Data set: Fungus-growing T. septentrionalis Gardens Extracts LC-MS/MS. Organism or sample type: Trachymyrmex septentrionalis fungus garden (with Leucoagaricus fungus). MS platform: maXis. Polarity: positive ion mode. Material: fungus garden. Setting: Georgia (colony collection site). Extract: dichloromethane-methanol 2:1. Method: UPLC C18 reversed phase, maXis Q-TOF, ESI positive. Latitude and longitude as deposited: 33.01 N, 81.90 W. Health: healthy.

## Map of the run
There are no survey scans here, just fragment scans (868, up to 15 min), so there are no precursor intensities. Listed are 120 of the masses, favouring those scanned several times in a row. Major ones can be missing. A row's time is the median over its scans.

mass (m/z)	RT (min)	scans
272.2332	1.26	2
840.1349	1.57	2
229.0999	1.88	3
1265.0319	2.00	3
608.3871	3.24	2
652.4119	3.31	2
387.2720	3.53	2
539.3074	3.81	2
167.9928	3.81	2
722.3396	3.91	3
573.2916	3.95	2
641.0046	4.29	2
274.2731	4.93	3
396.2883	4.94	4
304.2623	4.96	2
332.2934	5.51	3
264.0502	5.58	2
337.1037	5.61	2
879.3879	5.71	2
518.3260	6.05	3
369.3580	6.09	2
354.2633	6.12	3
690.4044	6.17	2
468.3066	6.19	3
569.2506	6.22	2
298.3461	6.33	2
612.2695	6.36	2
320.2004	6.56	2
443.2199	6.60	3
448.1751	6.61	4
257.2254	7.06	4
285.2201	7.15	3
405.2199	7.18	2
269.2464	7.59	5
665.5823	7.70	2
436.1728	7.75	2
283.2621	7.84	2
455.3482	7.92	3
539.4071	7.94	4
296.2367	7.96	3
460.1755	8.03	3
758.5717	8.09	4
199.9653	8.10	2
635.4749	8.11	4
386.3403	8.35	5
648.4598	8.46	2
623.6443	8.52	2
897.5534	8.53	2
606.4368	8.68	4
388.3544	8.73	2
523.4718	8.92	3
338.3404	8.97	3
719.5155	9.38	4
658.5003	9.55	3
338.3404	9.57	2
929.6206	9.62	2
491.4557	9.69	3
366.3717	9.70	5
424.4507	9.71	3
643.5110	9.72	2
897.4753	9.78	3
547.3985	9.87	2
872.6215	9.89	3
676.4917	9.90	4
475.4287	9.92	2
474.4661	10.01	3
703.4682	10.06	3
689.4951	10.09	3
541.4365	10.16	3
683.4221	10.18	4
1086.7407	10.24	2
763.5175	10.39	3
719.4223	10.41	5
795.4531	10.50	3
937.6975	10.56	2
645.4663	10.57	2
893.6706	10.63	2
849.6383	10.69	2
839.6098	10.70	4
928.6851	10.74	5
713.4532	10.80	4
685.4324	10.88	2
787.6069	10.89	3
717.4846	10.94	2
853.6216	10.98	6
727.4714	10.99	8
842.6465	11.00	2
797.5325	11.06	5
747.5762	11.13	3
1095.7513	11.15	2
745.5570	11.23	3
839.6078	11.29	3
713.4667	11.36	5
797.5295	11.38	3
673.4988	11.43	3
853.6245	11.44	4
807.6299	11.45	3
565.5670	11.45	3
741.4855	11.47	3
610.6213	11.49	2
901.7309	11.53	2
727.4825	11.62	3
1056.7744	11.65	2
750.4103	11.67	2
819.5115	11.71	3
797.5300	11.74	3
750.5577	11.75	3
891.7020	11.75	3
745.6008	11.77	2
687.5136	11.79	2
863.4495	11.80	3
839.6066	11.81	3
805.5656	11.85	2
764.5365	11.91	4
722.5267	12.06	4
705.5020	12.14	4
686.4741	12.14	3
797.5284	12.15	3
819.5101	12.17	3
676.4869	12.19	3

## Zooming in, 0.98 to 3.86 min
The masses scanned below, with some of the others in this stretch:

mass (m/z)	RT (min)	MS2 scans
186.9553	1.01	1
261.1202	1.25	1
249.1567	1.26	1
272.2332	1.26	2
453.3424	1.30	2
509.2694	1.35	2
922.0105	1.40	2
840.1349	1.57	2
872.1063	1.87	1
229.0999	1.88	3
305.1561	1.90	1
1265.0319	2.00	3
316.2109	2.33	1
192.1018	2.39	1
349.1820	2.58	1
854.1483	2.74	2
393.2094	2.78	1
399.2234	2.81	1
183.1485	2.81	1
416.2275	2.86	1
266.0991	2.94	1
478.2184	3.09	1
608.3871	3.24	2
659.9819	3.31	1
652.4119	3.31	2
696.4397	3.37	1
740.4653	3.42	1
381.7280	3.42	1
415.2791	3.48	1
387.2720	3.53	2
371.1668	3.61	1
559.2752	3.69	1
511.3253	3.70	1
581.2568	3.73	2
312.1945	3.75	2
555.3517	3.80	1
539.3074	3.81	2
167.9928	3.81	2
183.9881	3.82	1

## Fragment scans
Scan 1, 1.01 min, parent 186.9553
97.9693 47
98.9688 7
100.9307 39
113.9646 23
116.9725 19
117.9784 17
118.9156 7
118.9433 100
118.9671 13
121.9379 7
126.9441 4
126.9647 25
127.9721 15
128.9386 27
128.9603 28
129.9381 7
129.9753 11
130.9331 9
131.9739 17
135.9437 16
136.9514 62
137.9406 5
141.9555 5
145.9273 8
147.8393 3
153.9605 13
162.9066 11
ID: Likely inorganic or metal-containing ion. (p = 0.80)

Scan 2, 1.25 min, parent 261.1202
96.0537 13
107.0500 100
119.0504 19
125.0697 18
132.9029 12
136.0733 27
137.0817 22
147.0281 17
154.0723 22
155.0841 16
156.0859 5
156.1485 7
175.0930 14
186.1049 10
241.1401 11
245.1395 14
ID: Fragments with one fitting formula: 156.1485 C8H18N3+, 107.0500 C7H7O+. No confident formula. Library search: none.

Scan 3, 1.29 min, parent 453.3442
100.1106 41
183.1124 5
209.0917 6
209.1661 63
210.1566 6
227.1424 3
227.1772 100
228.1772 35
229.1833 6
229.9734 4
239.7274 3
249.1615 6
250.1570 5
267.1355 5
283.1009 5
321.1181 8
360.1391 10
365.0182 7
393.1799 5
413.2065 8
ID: Best ion formula, uncertain: C24H45N4O4+. A better scan would help confirm this. (p = 0.78).
Peak assignments:
- 183.1124 = C9H15N2O2+
- 209.0917 = C10H13N2O3+
- 209.1661 = C12H21N2O+
- 227.1772 = C12H23N2O2+
- 249.1615 = C14H21N2O2+
- 267.1355 = C13H19N2O4+

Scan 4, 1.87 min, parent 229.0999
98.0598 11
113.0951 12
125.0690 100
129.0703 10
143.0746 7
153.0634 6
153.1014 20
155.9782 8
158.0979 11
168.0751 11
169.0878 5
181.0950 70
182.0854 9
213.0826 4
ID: Composition C10H17N2O2S+; not identified further. A better scan would help confirm this. Some main peaks are unassigned, so the spectrum may be mixed.

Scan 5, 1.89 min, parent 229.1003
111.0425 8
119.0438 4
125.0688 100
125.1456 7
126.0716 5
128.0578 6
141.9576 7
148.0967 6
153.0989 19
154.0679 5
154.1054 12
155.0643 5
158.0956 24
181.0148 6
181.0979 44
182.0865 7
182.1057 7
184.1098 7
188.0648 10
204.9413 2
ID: Composition C10H17N2O2S+; not identified further. A better scan would help confirm this. Some main peaks are unassigned, so the spectrum may be mixed.

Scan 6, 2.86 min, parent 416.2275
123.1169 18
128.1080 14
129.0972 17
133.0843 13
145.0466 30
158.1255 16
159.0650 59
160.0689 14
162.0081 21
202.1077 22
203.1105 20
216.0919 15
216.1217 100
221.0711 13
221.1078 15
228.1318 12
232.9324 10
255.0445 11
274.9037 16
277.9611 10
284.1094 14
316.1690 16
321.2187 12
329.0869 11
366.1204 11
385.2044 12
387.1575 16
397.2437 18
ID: Fragments with one fitting formula: 128.1080 C7H14NO+, 123.1169 C9H15+. No confident formula. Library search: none.

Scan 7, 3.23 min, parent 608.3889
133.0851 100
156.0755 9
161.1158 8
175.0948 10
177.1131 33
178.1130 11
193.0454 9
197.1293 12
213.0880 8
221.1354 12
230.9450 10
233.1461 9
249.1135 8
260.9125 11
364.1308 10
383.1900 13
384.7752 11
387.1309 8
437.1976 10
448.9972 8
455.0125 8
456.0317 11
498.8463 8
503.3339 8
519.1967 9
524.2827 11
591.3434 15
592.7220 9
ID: HO-PEG13-OH, OCCOCCOCCOCCOCCOCCOCCOCCOCCOCCOCCOCCOCCO; C26H54O14, [M+NH4]+. No standard was run. A better scan would help confirm this. (p = 0.90).
Peak assignments:
- 133.0851 = C6H13O3+
- 177.1131 = C8H17O4+
- 249.1135 = C14H17O4+
Ranked candidates for C26H54O14 [M+NH4]+:
- HO-PEG13-OH, OCCOCCOCCOCCOCCOCCOCCOCCOCCOCCOCCOCCOCCO (0.90)
- none of these (0.10)

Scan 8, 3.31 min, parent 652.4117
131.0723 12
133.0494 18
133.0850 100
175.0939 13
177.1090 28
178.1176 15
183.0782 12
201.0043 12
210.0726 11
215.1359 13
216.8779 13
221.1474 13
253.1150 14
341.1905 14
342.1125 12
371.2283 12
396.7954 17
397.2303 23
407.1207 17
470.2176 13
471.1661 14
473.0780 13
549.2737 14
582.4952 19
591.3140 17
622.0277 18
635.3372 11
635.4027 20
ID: Best ion formula, uncertain: C28H62NO15+. A better scan would help confirm this. Some main peaks are unassigned, so the spectrum may be mixed.

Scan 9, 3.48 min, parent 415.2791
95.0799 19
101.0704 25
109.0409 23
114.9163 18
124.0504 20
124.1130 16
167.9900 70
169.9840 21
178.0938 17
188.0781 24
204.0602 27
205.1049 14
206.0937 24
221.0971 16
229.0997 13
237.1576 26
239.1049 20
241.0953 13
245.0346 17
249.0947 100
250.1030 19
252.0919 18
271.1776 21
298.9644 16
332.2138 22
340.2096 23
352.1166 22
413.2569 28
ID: Fragments with one fitting formula: 124.1130 C8H14N+, 101.0704 C4H9N2O+. No confident formula. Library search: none.

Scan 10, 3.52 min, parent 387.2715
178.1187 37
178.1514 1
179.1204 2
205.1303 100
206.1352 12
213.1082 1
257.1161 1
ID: Composition C20H36N4NaO2+; not identified further. (p = 0.98).
Peak assignments:
- 205.1303 = C10H18N2NaO+

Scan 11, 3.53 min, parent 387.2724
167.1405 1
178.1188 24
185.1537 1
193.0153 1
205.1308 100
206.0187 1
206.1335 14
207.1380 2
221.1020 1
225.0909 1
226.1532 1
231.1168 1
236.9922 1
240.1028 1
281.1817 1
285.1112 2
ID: Composition C20H36N4NaO2+; not identified further. (p = 0.98).
Peak assignments:
- 205.1308 = C10H18N2NaO+

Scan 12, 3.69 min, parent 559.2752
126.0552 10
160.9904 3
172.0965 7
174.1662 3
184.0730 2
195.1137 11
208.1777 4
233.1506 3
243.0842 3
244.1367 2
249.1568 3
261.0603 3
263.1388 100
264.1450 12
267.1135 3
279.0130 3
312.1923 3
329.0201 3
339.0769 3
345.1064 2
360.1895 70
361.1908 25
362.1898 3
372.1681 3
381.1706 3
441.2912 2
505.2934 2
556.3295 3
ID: C28H39N4O8+; most likely C28H38N4O8 as [M+H]+. No structure assigned. (p = 0.96).
Peak assignments:
- 126.0552 = C6H8NO2+
- 172.0965 = C8H14NO3+
- 195.1137 = C10H15N2O2+
- 263.1388 = C14H19N2O3+
Ranked candidates for C28H38N4O8 [M+H]+:
- CC(C)C(NC(=O)CCC(=O)O)C(=O)N1CCCC1C(=O)N1CCCC1C(=O)NC(Cc1ccccc1)C(=O)O (in silico) (0.14)
- none of these (0.86)

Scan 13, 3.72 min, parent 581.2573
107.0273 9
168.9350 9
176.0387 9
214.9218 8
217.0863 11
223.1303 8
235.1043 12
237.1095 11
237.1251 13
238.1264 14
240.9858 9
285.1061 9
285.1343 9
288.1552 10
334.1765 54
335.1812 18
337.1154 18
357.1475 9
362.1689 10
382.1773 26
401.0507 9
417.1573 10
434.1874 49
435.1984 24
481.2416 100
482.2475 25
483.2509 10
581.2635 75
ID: Comes out with scan 12, and together they fit one molecule, C28H38N4O8, as [M+H]+ there and [M+Na]+ here. That would make the ion C28H38N4NaO8+.
Peak assignments:
- 217.0863 = C13H13O3+
- 581.2635 = C28H38N4NaO8+ precursor

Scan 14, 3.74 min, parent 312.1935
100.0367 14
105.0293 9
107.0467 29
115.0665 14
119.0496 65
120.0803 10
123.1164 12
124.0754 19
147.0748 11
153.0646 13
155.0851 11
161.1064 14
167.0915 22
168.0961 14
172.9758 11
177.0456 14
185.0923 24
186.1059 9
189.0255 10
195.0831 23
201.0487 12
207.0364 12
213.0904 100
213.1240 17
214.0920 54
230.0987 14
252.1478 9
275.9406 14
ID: Best ion formula, uncertain: C20H26NO2+. A better scan would help confirm this. Some main peaks are unassigned, so the spectrum may be mixed.

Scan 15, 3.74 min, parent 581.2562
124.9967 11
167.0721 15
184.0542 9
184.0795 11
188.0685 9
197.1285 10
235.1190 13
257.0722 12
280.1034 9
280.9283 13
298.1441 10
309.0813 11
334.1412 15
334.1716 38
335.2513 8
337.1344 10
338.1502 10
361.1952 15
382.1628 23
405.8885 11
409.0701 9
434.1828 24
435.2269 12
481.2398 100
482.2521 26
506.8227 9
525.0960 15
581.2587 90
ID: Elutes with scan 12, and the two masses fit one molecule, C28H38N4O8, as [M+H]+ there and [M+Na]+ here. That would make the ion C28H38N4NaO8+.
Peak assignments:
- 124.9967 = C2H2N2NaO3+
- 167.0721 = C12H9N+•
- 188.0685 = C9H11NNaO2+
- 197.1285 = C10H17N2O2+
- 280.1034 = C10H18NO8+
- 298.1441 = C18H20NO3+
- 581.2587 = C28H38N4NaO8+ precursor

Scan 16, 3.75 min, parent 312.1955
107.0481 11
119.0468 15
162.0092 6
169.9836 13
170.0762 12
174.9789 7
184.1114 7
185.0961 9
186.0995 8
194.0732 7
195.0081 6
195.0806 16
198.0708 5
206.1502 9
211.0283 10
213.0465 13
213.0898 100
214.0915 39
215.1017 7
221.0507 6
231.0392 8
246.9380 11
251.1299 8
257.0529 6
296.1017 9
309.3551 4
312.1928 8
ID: Best ion formula, uncertain: C20H26NO2+. (p = 0.87).
Peak assignments:
- 107.0481 = C7H7O+
- 184.1114 = C13H14N+
- 185.0961 = C13H13O+
- 195.0806 = C14H11O+
- 213.0898 = C14H13O2+ (loss of C6H13N)
- 312.1928 = C20H26NO2+ precursor

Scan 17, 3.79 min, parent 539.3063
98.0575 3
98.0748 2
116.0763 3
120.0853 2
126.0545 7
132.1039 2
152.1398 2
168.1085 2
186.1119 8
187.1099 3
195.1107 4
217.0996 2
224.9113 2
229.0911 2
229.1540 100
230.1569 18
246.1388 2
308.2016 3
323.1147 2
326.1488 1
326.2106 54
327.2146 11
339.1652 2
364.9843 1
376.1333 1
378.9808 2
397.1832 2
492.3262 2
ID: C26H43N4O8+; most likely C26H42N4O8 as [M+H]+. No structure assigned. (p = 0.95). Class: Polypeptides.
Peak assignments:
- 126.0545 = C6H8NO2+
- 186.1119 = C9H16NO3+
- 229.1540 = C11H21N2O3+
- 326.2106 = C21H28NO2+

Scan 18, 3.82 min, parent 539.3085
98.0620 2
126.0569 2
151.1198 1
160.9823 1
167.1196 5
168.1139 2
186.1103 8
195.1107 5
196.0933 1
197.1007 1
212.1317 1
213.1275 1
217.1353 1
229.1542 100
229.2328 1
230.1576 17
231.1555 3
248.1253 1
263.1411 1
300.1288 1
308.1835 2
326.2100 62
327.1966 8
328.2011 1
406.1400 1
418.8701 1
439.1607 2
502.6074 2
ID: C26H43N4O8+; most likely C26H42N4O8 as [M+H]+. No structure assigned. (p = 0.95). Class: Polypeptides.
Peak assignments:
- 229.1542 = C11H21N2O3+
- 327.1966 = C21H27O3+

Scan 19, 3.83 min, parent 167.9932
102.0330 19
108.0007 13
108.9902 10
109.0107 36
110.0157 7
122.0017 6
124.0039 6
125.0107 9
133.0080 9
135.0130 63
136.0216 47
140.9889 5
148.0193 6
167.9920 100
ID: Candidate ion formulas, none certain: C7H6NS2+, score 0.96. If right, neutral C7H5NS2, [M+H]+. If C7H6NS2+: peaks explained: 136.0216 C7H6NS+, 109.0107 C6H5S+, 102.0330 C7H4N+. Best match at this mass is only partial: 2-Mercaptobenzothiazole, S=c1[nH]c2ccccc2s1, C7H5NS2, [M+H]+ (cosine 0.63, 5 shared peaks).

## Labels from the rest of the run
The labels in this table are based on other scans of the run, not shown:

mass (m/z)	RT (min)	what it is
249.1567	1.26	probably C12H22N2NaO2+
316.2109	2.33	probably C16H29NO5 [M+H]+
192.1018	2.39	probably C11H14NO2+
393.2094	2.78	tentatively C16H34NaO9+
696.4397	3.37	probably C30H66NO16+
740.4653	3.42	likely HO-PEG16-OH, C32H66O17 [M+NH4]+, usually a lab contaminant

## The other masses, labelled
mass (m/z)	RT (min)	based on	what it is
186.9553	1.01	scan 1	probably an inorganic or metal-containing ion
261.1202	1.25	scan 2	not assigned
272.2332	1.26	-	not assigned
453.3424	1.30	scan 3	tentatively C24H45N4O4+
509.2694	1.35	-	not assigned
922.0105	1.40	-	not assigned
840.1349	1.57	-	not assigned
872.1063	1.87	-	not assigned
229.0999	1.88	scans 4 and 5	probably C10H17N2O2S+ (the spectrum may be mixed)
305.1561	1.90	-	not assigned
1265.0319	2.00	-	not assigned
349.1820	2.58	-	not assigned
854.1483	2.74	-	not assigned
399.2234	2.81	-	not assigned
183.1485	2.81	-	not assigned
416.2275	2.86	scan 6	not assigned
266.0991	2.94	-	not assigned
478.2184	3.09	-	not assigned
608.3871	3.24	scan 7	likely HO-PEG13-OH, C26H54O14 [M+NH4]+, usually a lab contaminant
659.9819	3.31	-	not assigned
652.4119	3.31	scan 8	tentatively C28H62NO15+ (the spectrum may be mixed)
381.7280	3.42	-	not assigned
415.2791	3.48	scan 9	not assigned
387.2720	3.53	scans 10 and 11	C20H36N4NaO2+
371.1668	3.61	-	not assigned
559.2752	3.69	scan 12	probably C28H38N4O8 [M+H]+
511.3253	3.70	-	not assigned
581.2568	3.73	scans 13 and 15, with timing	probably [M+Na]+ of the molecule that gives 559.2752 (C28H38N4O8)
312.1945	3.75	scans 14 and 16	tentatively C20H26NO2+ (the spectrum may be mixed)
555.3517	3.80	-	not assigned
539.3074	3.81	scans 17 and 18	probably C26H42N4O8 [M+H]+
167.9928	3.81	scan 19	not assigned
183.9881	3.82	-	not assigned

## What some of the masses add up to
- At 3.69 min, 2 masses probably come from one molecule, C28H38N4O8: 559.2752 [M+H]+ and 581.2568 [M+Na]+.